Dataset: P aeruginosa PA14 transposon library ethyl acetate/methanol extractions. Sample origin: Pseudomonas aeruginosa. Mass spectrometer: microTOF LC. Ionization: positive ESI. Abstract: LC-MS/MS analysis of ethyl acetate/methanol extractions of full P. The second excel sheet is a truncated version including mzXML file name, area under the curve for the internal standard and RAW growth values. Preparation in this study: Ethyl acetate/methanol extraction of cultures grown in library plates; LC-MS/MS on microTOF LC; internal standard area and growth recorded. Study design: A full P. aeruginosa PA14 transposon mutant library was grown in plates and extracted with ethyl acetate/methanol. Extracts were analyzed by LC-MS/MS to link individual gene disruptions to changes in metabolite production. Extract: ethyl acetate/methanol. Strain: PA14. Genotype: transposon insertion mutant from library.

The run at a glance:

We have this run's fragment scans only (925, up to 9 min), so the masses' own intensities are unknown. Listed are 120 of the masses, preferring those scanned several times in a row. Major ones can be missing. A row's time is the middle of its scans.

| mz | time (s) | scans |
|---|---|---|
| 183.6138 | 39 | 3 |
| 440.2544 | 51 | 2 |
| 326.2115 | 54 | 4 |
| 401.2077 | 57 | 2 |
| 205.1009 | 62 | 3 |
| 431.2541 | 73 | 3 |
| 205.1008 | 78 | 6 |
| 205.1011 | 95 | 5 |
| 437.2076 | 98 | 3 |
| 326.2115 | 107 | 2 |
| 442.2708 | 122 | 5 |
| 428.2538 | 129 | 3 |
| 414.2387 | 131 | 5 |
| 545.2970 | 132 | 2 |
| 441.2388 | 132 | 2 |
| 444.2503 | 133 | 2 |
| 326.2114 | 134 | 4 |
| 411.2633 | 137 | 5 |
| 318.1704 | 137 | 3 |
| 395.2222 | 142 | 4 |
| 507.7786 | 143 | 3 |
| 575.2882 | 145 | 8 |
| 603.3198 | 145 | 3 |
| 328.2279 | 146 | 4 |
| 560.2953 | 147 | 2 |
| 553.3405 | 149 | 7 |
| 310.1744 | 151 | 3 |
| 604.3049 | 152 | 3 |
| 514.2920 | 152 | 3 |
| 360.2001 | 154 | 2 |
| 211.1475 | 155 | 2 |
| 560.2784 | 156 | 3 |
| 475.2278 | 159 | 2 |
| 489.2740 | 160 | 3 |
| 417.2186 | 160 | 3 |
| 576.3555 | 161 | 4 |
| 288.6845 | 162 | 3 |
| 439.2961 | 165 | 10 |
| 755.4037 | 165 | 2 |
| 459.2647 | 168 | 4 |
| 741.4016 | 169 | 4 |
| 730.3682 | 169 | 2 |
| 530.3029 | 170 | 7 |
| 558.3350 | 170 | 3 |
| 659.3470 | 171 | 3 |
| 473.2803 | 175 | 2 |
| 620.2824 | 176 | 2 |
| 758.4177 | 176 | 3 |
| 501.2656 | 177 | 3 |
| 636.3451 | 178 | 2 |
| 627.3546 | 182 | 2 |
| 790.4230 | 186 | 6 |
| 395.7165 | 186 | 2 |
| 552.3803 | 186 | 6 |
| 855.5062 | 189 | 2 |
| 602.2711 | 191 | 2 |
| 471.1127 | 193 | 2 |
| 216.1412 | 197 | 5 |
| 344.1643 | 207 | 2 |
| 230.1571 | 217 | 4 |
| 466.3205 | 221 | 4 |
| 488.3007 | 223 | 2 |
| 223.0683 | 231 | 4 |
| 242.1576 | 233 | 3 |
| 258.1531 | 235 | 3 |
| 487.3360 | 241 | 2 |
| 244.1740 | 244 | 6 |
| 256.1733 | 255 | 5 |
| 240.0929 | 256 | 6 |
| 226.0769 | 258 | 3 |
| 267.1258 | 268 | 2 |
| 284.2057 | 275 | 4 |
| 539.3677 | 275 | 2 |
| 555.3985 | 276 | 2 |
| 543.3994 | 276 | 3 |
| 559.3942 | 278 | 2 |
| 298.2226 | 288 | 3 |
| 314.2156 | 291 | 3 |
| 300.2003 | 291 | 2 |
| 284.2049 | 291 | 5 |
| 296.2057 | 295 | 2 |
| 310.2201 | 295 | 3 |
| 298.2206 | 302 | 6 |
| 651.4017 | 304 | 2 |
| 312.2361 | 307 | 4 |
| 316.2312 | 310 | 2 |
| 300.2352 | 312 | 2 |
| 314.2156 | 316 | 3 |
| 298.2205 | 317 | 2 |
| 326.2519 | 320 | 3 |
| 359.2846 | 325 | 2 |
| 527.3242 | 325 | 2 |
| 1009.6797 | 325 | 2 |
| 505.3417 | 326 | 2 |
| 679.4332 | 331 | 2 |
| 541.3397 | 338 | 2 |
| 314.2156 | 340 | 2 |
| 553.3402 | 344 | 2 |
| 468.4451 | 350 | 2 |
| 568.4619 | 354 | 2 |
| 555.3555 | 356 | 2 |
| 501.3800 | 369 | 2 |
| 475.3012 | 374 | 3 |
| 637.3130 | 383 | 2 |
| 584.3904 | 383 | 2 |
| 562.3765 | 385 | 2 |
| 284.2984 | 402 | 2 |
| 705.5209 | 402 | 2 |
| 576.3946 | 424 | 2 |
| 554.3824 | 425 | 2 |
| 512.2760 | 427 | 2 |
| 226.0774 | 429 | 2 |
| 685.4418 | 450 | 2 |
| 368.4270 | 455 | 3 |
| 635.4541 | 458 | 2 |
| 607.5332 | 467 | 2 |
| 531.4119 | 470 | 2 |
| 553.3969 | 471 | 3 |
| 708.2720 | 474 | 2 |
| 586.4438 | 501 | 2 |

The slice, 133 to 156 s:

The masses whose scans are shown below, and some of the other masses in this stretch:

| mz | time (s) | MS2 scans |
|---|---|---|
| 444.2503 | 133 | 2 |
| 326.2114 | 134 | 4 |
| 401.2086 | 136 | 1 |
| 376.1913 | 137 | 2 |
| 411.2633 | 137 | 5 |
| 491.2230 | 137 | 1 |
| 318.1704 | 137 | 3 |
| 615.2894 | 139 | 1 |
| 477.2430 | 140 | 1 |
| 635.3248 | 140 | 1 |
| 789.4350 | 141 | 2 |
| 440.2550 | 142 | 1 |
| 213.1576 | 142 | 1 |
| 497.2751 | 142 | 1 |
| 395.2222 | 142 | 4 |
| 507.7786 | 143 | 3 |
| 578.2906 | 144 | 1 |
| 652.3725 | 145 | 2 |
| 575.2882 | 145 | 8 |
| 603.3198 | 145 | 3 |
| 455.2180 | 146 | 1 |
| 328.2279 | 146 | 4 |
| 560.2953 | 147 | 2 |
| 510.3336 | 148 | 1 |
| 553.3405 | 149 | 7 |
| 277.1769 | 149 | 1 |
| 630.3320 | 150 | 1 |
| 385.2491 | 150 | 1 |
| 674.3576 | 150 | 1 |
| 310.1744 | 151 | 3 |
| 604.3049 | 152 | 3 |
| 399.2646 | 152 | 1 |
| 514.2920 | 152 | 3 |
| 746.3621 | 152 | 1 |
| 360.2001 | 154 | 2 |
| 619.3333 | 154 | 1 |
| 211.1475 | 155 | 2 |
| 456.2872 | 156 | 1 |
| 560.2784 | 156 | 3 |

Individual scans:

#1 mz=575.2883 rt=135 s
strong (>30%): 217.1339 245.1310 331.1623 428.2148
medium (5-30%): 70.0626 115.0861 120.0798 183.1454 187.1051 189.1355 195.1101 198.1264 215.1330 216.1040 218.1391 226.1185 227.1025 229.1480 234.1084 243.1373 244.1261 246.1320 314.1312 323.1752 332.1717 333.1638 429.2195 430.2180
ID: [M+H]+ of C27H38N6O8; a weak lead is NC(=O)CCC(NC(=O)C1CCCN1C(=O)C1CCCN1C(=O)C(N)Cc1ccccc1)C(=O)NC(CO)C(=O)O or something close to it. Likely class: Polypeptides. This scan alone may not settle the call.
Assigned peaks: 323.1752 C20H23N2O2+; 244.1261 C5H18N5O6+; 234.1084 C8H16N3O5+; 226.1185 C10H16N3O3+; 217.1339 C13H17N2O+; 216.1040 C13H14NO2+; 198.1264 C14H16N+; 189.1355 C7H17N4O2+; 120.0798 C8H10N+; 115.0861 C5H11N2O+

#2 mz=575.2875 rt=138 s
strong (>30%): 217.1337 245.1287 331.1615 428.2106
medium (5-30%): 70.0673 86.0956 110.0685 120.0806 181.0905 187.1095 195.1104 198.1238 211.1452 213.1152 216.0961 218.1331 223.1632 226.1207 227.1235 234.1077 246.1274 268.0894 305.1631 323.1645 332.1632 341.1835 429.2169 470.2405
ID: [M+H]+ of C27H38N6O8; a weak lead is NC(=O)CCC(NC(=O)C1CCCN1C(=O)C1CCCN1C(=O)C(N)Cc1ccccc1)C(=O)NC(CO)C(=O)O or something close to it. This scan alone may not settle the call.
Assigned peaks: 470.2405 C24H32N5O5+; 246.1274 C18H16N+; 245.1287 C14H17N2O2+; 234.1077 C8H16N3O5+; 217.1337 C13H17N2O+; 211.1452 C11H19N2O2+; 198.1238 C9H16N3O2+; 120.0806 C8H10N+; 86.0956 C5H12N+

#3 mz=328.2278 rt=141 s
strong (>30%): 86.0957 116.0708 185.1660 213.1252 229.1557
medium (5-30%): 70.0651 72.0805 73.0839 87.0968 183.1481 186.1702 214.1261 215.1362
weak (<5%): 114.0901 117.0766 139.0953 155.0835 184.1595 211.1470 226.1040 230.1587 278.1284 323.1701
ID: Best ion formula, uncertain: C16H30N3O4+. This scan alone may not settle the call.
Ranked candidates for C16H29N3O4 [M+H]+: Ile-Pro-Val, CCC(C)C(N)C(=O)N1CCCC1C(=O)NC(C(=O)O)C(C)C (0.10); Leu-Pro-Val, CC(C)CC(N)C(=O)N1CCCC1C(=O)NC(C(=O)O)C(C)C (0.03); other (0.87)
Assigned peaks: 229.1557 C11H21N2O3+ loss of C5H9NO; 185.1660 C10H21N2O+; 183.1481 C10H19N2O+; 116.0708 C5H10NO2+; 114.0901 C6H12NO+; 86.0957 C5H12N+; 72.0805 C4H10N+; 70.0651 C4H8N+

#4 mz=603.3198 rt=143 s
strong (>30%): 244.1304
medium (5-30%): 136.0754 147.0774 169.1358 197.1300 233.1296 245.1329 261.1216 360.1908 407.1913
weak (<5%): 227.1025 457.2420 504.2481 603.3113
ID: Likely CC(C)C(N)C(=O)N1CCCC1C(=O)NC(Cc1ccc(O)cc1)C(=O)N1CCCC1C(=O)NC(CCC(N)=O)C(=O)O or a close isomer (C29H42N6O8, [M+H]+). Likely class: Polypeptides.
Assigned peaks: 603.3113 C29H43N6O8+ (precursor); 504.2481 C24H34N5O7+ loss of C5H9NO; 197.1300 C10H17N2O2+; 147.0774 C5H11N2O3+; 136.0754 C8H10NO+

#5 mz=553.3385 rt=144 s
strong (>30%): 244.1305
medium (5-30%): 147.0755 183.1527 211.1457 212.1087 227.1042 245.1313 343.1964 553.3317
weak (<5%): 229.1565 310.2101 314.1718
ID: [M+H]+ of C26H44N6O7; a weak lead is CC(C)CC(N)C(=O)N1CCCC1C(=O)NC(C(=O)N1CCCC1C(=O)NC(CCC(N)=O)C(=O)O)C(C)C or something close to it.
Assigned peaks: 553.3317 C26H45N6O7+ (precursor); 212.1087 C14H14NO+; 147.0755 C5H11N2O3+

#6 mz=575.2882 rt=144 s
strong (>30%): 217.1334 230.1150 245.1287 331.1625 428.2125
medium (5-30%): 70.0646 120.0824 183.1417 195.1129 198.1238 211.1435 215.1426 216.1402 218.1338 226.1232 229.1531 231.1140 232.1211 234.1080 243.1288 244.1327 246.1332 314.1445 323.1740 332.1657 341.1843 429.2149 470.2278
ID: [M+H]+ of C27H38N6O8; a weak lead is NC(=O)CCC(NC(=O)C1CCCN1C(=O)C1CCCN1C(=O)C(N)Cc1ccccc1)C(=O)NC(CO)C(=O)O or something close to it. Likely class: Polypeptides. This scan alone may not settle the call.
Assigned peaks: 314.1445 C12H20N5O5+; 245.1287 C14H17N2O2+; 244.1327 C15H18NO2+; 243.1288 C6H19N4O6+; 234.1080 C8H16N3O5+; 229.1531 C11H21N2O3+; 226.1232 C15H16NO+; 217.1334 C13H17N2O+; 216.1402 C14H18NO+; 215.1426 C15H19O+; 211.1435 C11H19N2O2+; 198.1238 C9H16N3O2+; 195.1129 C10H15N2O2+; 120.0824 C8H10N+; 70.0646 C4H8N+

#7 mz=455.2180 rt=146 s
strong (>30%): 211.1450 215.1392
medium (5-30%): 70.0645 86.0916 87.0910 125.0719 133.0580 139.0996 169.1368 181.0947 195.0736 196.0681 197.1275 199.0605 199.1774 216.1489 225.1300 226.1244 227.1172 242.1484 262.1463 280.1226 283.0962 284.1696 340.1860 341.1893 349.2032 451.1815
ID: Best ion formula, uncertain: C20H31N4O8+. This scan alone may not settle the call.
Ranked candidates for C20H30N4O8 [M+H]+: CC(C)C(NC(=O)C1CCCN1C(=O)C(CCC(=O)O)NC(=O)C1CCC(=O)N1)C(=O)O (in silico) (0.14); other (0.86)
Assigned peaks: 340.1860 C16H26N3O5+; 284.1696 C11H26NO7+; 283.0962 C17H15O4+; 242.1484 C11H20N3O3+; 227.1172 C14H15N2O+; 226.1244 C15H16NO+; 225.1300 C16H17O+; 216.1489 C13H18N3+; 215.1392 C10H19N2O3+; 211.1450 C11H19N2O2+; 197.1275 C10H17N2O2+; 195.0736 C4H11N4O5+; 125.0719 C6H9N2O+; 87.0910 C4H11N2+; 70.0645 C4H8N+

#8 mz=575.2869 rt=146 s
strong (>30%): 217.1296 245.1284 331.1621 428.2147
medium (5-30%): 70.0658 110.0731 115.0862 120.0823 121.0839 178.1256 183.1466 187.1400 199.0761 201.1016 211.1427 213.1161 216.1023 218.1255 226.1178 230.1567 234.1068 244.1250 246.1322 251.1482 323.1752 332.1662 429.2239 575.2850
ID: [M+H]+ of C27H38N6O8; a weak lead is NC(=O)CCC(NC(=O)C1CCCN1C(=O)C1CCCN1C(=O)C(N)Cc1ccccc1)C(=O)NC(CO)C(=O)O or something close to it. Likely class: Polypeptides. This scan alone may not settle the call.
Assigned peaks: 575.2850 C27H39N6O8+ (precursor); 429.2239 C21H29N6O4+; 245.1284 C14H17N2O2+; 244.1250 C5H18N5O6+; 234.1068 C8H16N3O5+; 226.1178 C10H16N3O3+; 218.1255 C7H16N5O3+; 217.1296 C8H17N4O3+; 216.1023 C13H14NO2+; 201.1016 C12H13N2O+; 120.0823 C8H10N+; 115.0862 C5H11N2O+; 70.0658 C4H8N+

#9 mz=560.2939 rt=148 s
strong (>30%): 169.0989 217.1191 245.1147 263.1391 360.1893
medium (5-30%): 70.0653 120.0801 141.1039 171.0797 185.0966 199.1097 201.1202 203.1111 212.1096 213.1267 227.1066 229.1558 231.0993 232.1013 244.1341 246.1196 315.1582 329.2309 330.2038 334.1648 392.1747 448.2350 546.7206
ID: Likely formula C24H41N5O10 ([M+H]+, ion C24H42N5O10+). Likely class: Polypeptides. This scan alone may not settle the call.
Ranked candidates for C24H41N5O10 [M+H]+: CCC(C)C(NC(=O)C(CCC(=O)O)NC(=O)C(N)C(C)O)C(=O)N1CCCC1C(=O)NC(C(=O)O)C(C)O (in silico) (0.11); CC(C)CC(NC(=O)C(CCC(=O)O)NC(=O)C(N)C(C)O)C(=O)N1CCCC1C(=O)NC(C(=O)O)C(C)O (in silico) (0.07); other (0.82)
Assigned peaks: 448.2350 C18H34N5O8+; 392.1747 C14H26N5O8+; 315.1582 C14H23N2O6+; 263.1391 C14H19N2O3+; 244.1341 C15H18NO2+; 229.1558 C11H21N2O3+; 227.1066 C15H15O2+; 217.1191 C9H17N2O4+; 213.1267 C15H17O+; 185.0966 C13H13O+; 171.0797 C12H11O+; 169.0989 C8H13N2O2+; 141.1039 C7H13N2O+; 120.0801 C8H10N+; 70.0653 C4H8N+

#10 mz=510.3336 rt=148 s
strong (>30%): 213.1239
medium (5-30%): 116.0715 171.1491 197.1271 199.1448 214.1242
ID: Likely CC(C)C(N)C(=O)NC(C(=O)NC(C(=O)N1CCCC1C(=O)N1CCCC1C(=O)O)C(C)C)C(C)C or a close isomer (C25H43N5O6, [M+H]+). Likely class: Polypeptides.
Assigned peaks: 213.1239 C10H17N2O3+; 199.1448 C10H19N2O2+; 171.1491 C9H19N2O+; 116.0715 C5H10NO2+

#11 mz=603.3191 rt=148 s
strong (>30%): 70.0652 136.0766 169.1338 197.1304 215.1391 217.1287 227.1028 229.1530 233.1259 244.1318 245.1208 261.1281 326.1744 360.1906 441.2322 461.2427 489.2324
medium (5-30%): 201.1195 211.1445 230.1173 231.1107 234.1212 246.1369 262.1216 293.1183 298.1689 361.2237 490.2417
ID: Likely formula C29H42N6O8 ([M+H]+, ion C29H43N6O8+).
Assigned peaks: 489.2324 C24H33N4O7+; 246.1369 C12H16N5O+; 230.1173 C14H16NO2+; 229.1530 C11H21N2O3+; 217.1287 C8H17N4O3+; 215.1391 C10H19N2O3+; 211.1445 C11H19N2O2+; 169.1338 C9H17N2O+; 136.0766 C8H10NO+; 70.0652 C4H8N+

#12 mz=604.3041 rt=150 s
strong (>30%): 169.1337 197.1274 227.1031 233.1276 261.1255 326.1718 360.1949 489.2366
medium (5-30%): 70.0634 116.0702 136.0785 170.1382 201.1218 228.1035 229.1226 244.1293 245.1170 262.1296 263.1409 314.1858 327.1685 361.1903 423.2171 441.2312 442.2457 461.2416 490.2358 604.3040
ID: Likely formula C29H41N5O9 ([M+H]+, ion C29H42N5O9+). This scan alone may not settle the call.
Ranked candidates for C29H41N5O9 [M+H]+: beta-casochemotide-1, CC(C)C(NC(=O)C1CCCN1C(=O)C(N)Cc1ccc(O)cc1)C(=O)NC(CCC(=O)O)C(=O)N1CCCC1C(=O)O (0.33); other (0.67)
Assigned peaks: 604.3040 C29H42N5O9+ (precursor); 490.2358 C28H32N3O5+; 489.2366 C24H33N4O7+; 442.2457 C23H32N5O4+; 245.1170 C15H17O3+; 244.1293 C10H18N3O4+; 233.1276 C13H17N2O2+; 229.1226 C15H17O2+; 227.1031 C10H15N2O4+; 197.1274 C10H17N2O2+; 169.1337 C9H17N2O+; 116.0702 C5H10NO2+; 70.0634 C4H8N+

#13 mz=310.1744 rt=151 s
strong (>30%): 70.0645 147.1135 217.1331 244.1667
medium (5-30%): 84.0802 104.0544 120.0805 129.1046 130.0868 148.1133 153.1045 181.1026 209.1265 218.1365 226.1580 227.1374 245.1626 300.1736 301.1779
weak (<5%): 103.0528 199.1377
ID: Best ion formula, uncertain: C15H24N3O4+. This spectrum alone may not be enough to confirm it.
Ranked candidates for C15H23N3O4 [M+H]+: Pro-Pro-Pro, O=C(O)C1CCCN1C(=O)C1CCCN1C(=O)C1CCCN1 (0.35); other (0.65)
Assigned peaks: 244.1667 C11H22N3O3+ loss of C4H2O; 227.1374 C11H19N2O3+ loss of C4H5NO; 217.1331 C13H17N2O+ loss of C2H7NO3; 209.1265 C11H17N2O2+; 181.1026 C14H13+; 148.1133 C10H14N+; 147.1135 C6H15N2O2+; 130.0868 C6H12NO2+; 120.0805 C8H10N+; 84.0802 C5H10N+; 70.0645 C4H8N+

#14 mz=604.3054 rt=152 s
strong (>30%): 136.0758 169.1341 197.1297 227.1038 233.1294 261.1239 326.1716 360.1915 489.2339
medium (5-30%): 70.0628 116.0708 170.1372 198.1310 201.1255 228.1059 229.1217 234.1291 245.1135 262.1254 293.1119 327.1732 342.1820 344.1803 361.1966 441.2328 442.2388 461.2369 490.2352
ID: Likely formula C29H41N5O9 ([M+H]+, ion C29H42N5O9+). This scan alone may not settle the call.
Ranked candidates for C29H41N5O9 [M+H]+: beta-casochemotide-1, CC(C)C(NC(=O)C1CCCN1C(=O)C(N)Cc1ccc(O)cc1)C(=O)NC(CCC(=O)O)C(=O)N1CCCC1C(=O)O (0.33); other (0.67)
Assigned peaks: 489.2339 C24H33N4O7+; 461.2369 C23H33N4O6+; 342.1820 C19H24N3O3+; 261.1239 C14H17N2O3+; 245.1135 C10H17N2O5+; 234.1291 C17H16N+; 233.1294 C13H17N2O2+; 229.1217 C15H17O2+; 227.1038 C10H15N2O4+; 197.1297 C10H17N2O2+; 169.1341 C9H17N2O+; 136.0758 C8H10NO+; 116.0708 C5H10NO2+

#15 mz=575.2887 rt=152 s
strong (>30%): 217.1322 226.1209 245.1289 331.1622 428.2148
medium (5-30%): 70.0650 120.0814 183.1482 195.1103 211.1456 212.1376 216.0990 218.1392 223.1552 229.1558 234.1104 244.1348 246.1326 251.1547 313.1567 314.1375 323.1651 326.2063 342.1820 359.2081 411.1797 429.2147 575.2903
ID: [M+H]+ of C27H38N6O8; a weak lead is NC(=O)CCC(NC(=O)C1CCCN1C(=O)C1CCCN1C(=O)C(N)Cc1ccccc1)C(=O)NC(CO)C(=O)O or something close to it. Likely class: Polypeptides. This scan alone may not settle the call.
Assigned peaks: 429.2147 C22H29N4O5+; 251.1547 C17H19N2+; 245.1289 C14H17N2O2+; 244.1348 C15H18NO2+; 229.1558 C11H21N2O3+; 217.1322 C13H17N2O+; 216.0990 C8H14N3O4+; 183.1482 C10H19N2O+; 120.0814 C8H10N+; 70.0650 C4H8N+

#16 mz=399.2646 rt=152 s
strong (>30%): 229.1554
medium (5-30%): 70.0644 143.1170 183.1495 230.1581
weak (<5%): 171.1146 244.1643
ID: [M+H]+ of C19H34N4O5; a weak lead is CCC(C)C(NC(=O)C1CCCN1C(=O)C(NC(=O)C(C)N)C(C)C)C(=O)O or something close to it.
Ranked candidates for C19H34N4O5 [M+H]+: CCC(C)C(NC(=O)C1CCCN1C(=O)C(NC(=O)C(C)N)C(C)C)C(=O)O (0.36); CC(C)CC(NC(=O)C1CCCN1C(=O)C(NC(=O)C(C)N)C(C)C)C(=O)O (in silico) (0.03); other (0.61)
Assigned peaks: 229.1554 C11H21N2O3+; 183.1495 C10H19N2O+; 143.1170 C7H15N2O+; 70.0644 C4H8N+

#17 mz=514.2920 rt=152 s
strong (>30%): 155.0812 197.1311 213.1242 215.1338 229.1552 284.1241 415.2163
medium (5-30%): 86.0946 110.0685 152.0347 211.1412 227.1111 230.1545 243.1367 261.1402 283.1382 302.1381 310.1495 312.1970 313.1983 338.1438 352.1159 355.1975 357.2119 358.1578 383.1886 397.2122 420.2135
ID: Likely formula C23H39N5O8 ([M+H]+, ion C23H40N5O8+). This scan alone may not settle the call.
Assigned peaks: 415.2163 C18H31N4O7+ loss of C5H9NO; 383.1886 C17H27N4O6+; 358.1578 C15H24N3O7+; 357.2119 C16H29N4O5+; 338.1438 C14H20N5O5+; 312.1970 C20H26NO2+; 302.1381 C12H20N3O6+; 284.1241 C12H18N3O5+; 261.1402 C18H17N2+; 230.1545 C15H20NO+; 229.1552 C11H21N2O3+; 213.1242 C10H17N2O3+; 211.1412 C6H19N4O4+; 197.1311 C15H17+; 155.0812 C7H11N2O2+; 152.0347 C7H6NO3+; 86.0946 C5H12N+

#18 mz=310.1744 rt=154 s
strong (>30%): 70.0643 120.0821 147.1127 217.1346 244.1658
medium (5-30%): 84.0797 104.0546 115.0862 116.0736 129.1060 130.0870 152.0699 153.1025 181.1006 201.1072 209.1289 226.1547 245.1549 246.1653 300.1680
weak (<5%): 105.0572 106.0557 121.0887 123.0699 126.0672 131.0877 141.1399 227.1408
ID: Best ion formula, uncertain: C15H24N3O4+. This spectrum alone may not be enough to confirm it.
Ranked candidates for C15H23N3O4 [M+H]+: Pro-Pro-Pro, O=C(O)C1CCCN1C(=O)C1CCCN1C(=O)C1CCCN1 (0.35); other (0.65)
Assigned peaks: 244.1658 C11H22N3O3+ loss of C4H2O; 227.1408 C11H19N2O3+ loss of C4H5NO; 226.1547 C11H20N3O2+ loss of C4H4O2; 217.1346 C13H17N2O+ loss of C2H7NO3; 209.1289 C11H17N2O2+; 181.1006 C14H13+; 153.1025 C8H13N2O+; 152.0699 C8H10NO2+; 147.1127 C6H15N2O2+; 141.1399 C8H17N2+; 130.0870 C6H12NO2+; 126.0672 C5H8N3O+; 120.0821 C8H10N+; 115.0862 C5H11N2O+; 84.0797 C5H10N+; 70.0643 C4H8N+

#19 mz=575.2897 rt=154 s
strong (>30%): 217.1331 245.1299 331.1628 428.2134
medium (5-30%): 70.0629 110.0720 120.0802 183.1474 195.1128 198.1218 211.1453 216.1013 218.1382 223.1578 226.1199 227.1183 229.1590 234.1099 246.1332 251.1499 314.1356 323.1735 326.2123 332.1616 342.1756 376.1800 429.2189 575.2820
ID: [M+H]+ of C27H38N6O8; a weak lead is NC(=O)CCC(NC(=O)C1CCCN1C(=O)C1CCCN1C(=O)C(N)Cc1ccccc1)C(=O)NC(CO)C(=O)O or something close to it. This scan alone may not settle the call.
Assigned peaks: 575.2820 C27H39N6O8+ (precursor); 376.1800 C14H26N5O7+; 342.1756 C14H24N5O5+; 326.2123 C21H28NO2+; 229.1590 C16H21O+; 227.1183 C14H15N2O+; 217.1331 C13H17N2O+; 216.1013 C13H14NO2+; 211.1453 C11H19N2O2+; 195.1128 C10H15N2O2+; 120.0802 C8H10N+; 110.0720 C5H8N3+

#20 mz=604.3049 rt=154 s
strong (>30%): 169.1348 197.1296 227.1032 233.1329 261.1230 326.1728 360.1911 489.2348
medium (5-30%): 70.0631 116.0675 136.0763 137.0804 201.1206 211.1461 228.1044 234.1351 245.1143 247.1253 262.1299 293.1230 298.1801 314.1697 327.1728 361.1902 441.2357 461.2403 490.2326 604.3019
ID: Best ion formula, uncertain: C29H42N5O9+. This scan alone may not settle the call.
Ranked candidates for C29H41N5O9 [M+H]+: beta-casochemotide-1, CC(C)C(NC(=O)C1CCCN1C(=O)C(N)Cc1ccc(O)cc1)C(=O)NC(CCC(=O)O)C(=O)N1CCCC1C(=O)O (0.25); other (0.75)
Assigned peaks: 604.3019 C29H42N5O9+ (precursor); 489.2348 C24H33N4O7+; 298.1801 C19H24NO2+; 261.1230 C14H17N2O3+; 247.1253 C17H15N2+; 233.1329 C18H17+; 227.1032 C10H15N2O4+; 197.1296 C10H17N2O2+; 169.1348 C9H17N2O+; 136.0763 C8H10NO+

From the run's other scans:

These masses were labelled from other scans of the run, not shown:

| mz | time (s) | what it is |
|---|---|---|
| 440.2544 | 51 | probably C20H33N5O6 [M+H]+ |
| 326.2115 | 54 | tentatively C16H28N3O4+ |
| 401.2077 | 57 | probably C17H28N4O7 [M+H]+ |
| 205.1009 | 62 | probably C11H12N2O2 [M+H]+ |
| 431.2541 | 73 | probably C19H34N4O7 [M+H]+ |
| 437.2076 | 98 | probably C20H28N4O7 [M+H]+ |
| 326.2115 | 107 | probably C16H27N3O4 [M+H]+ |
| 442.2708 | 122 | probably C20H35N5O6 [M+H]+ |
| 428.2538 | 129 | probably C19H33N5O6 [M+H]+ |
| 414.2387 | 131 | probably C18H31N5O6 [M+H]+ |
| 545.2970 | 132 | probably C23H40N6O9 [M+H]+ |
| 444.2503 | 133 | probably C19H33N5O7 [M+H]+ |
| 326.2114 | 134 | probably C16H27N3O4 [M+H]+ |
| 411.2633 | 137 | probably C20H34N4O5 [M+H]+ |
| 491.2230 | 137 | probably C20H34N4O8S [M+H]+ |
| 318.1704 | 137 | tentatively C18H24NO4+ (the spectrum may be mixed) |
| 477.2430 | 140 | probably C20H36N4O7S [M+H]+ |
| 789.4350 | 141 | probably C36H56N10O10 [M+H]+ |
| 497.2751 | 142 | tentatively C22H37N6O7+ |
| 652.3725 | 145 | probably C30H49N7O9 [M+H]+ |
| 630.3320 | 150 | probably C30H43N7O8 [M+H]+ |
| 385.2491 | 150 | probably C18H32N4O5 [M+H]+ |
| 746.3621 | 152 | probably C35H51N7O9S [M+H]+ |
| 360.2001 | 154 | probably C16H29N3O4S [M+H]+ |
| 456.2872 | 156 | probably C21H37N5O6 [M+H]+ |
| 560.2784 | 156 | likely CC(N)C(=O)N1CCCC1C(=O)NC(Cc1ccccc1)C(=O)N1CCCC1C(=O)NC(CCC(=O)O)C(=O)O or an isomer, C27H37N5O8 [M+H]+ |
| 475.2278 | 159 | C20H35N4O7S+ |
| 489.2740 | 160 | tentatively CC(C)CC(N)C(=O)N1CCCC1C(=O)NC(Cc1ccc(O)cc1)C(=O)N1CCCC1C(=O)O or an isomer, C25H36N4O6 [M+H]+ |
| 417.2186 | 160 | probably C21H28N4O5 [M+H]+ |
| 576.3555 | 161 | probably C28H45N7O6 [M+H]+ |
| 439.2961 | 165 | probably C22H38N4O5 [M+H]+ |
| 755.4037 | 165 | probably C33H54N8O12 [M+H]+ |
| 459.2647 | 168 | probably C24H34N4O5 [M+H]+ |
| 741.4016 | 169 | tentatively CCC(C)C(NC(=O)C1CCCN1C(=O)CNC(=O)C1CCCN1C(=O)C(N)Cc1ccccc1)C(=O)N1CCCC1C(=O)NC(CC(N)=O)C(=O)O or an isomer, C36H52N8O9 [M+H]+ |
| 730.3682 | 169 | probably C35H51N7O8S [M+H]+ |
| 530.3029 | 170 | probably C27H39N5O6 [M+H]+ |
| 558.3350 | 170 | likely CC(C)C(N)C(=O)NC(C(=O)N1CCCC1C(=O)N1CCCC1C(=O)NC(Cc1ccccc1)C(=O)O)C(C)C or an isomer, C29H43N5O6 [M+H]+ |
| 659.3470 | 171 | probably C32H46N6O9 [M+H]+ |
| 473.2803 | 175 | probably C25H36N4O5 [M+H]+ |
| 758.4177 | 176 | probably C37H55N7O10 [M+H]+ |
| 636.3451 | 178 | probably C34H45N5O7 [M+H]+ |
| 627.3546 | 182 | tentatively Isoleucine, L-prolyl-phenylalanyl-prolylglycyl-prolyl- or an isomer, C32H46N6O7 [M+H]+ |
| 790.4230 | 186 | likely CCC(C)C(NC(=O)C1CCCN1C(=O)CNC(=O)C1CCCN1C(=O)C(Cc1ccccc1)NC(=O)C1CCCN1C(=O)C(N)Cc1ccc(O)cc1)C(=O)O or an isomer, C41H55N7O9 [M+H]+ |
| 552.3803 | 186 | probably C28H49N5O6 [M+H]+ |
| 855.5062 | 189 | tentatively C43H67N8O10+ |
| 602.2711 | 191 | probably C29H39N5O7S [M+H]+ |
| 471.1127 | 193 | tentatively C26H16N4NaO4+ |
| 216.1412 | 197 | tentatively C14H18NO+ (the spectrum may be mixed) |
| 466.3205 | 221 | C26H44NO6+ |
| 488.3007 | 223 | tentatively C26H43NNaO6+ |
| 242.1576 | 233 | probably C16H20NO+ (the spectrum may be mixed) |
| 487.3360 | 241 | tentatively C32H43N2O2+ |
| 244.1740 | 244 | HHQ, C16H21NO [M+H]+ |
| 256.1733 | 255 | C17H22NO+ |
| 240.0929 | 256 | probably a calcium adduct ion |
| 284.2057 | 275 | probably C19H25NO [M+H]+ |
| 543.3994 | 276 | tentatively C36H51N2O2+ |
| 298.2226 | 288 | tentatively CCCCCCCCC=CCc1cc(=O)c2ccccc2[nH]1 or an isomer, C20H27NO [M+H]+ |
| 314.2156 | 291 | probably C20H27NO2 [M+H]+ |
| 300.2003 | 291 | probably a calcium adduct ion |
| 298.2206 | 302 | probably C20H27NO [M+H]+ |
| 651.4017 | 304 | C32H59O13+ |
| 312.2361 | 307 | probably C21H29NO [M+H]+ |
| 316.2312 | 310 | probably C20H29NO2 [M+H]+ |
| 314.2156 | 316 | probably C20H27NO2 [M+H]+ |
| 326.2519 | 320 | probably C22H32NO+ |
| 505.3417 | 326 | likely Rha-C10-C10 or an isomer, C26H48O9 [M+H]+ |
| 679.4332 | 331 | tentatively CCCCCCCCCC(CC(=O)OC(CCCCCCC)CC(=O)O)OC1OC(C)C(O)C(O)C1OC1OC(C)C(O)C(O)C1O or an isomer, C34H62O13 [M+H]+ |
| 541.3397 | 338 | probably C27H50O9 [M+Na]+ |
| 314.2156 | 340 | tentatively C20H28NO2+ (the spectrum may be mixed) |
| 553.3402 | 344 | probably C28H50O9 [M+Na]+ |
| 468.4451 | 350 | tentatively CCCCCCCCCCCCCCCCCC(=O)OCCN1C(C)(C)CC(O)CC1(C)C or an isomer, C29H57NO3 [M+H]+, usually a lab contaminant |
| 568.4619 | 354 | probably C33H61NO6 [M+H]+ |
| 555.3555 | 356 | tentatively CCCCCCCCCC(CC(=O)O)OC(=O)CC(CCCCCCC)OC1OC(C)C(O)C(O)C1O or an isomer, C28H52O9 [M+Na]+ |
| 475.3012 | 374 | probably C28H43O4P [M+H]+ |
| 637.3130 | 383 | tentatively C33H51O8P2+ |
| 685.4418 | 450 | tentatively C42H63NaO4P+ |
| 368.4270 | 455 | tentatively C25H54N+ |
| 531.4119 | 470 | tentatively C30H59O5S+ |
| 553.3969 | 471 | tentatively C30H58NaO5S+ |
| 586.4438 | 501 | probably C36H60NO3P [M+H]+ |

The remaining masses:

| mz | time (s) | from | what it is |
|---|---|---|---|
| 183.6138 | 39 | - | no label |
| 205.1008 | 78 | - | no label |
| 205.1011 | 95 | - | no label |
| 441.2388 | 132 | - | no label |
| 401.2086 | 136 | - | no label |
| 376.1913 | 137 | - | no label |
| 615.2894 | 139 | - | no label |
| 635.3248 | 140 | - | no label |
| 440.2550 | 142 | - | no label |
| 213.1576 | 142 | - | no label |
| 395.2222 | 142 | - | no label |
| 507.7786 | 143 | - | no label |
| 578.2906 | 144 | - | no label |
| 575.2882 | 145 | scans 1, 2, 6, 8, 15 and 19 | tentatively NC(=O)CCC(NC(=O)C1CCCN1C(=O)C1CCCN1C(=O)C(N)Cc1ccccc1)C(=O)NC(CO)C(=O)O or an isomer, C27H38N6O8 [M+H]+ |
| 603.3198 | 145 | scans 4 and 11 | likely CC(C)C(N)C(=O)N1CCCC1C(=O)NC(Cc1ccc(O)cc1)C(=O)N1CCCC1C(=O)NC(CCC(N)=O)C(=O)O or an isomer, C29H42N6O8 [M+H]+ |
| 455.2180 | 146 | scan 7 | tentatively C20H31N4O8+ |
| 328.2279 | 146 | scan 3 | tentatively C16H30N3O4+ |
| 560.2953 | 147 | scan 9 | probably C24H41N5O10 [M+H]+ |
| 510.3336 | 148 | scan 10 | likely CC(C)C(N)C(=O)NC(C(=O)NC(C(=O)N1CCCC1C(=O)N1CCCC1C(=O)O)C(C)C)C(C)C or an isomer, C25H43N5O6 [M+H]+ |
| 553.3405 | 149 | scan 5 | tentatively CC(C)CC(N)C(=O)N1CCCC1C(=O)NC(C(=O)N1CCCC1C(=O)NC(CCC(N)=O)C(=O)O)C(C)C or an isomer, C26H44N6O7 [M+H]+ |
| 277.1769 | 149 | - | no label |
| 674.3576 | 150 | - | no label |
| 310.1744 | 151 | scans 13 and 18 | tentatively C15H24N3O4+ |
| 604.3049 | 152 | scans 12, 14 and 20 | probably C29H41N5O9 [M+H]+ |
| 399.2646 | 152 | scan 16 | tentatively CCC(C)C(NC(=O)C1CCCN1C(=O)C(NC(=O)C(C)N)C(C)C)C(=O)O or an isomer, C19H34N4O5 [M+H]+ |
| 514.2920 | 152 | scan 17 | probably C23H39N5O8 [M+H]+ |
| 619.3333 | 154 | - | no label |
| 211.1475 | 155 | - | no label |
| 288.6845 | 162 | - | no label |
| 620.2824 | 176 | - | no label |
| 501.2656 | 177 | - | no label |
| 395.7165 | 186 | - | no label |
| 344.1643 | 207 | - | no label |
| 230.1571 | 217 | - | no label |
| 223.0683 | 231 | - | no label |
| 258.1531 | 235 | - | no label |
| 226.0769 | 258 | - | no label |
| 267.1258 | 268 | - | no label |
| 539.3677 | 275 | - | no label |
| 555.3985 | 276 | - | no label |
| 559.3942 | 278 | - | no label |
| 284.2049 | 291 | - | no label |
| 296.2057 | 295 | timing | probably [M+H-H2O]+ of the molecule that gives 314.2156 (C20H27NO2) |
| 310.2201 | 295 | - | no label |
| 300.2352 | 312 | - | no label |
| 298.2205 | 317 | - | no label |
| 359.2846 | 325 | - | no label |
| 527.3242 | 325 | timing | probably [M+Na]+ of the molecule that gives 505.3417 (likely Rha-C10-C10 or an isomer) |
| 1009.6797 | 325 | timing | probably [2M+H]+ of the molecule that gives 505.3417 (likely Rha-C10-C10 or an isomer) |
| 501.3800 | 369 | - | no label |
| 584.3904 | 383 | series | probably an ethoxylated polymer, one of a series 44.026 Da apart in neutral mass |
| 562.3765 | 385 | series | probably an ethoxylated polymer, one of a series 44.026 Da apart in neutral mass |
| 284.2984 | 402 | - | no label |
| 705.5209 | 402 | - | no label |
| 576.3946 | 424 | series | probably an ethoxylated polymer, one of a series 44.026 Da apart in neutral mass |
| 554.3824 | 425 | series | probably an ethoxylated polymer, one of a series 44.026 Da apart in neutral mass |
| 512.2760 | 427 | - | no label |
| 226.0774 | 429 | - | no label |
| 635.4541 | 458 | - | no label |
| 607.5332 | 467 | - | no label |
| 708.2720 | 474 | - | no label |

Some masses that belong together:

- At 291 s, 2 masses probably come from one molecule, C20H27NO2: 314.2156 [M+H]+ and 296.2057 [M+H-H2O]+.
- At 326 s, 3 masses probably come from one molecule, likely Rha-C10-C10 or an isomer (C26H48O9): 505.3417 [M+H]+, 527.3242 [M+Na]+ and 1009.6797 [2M+H]+.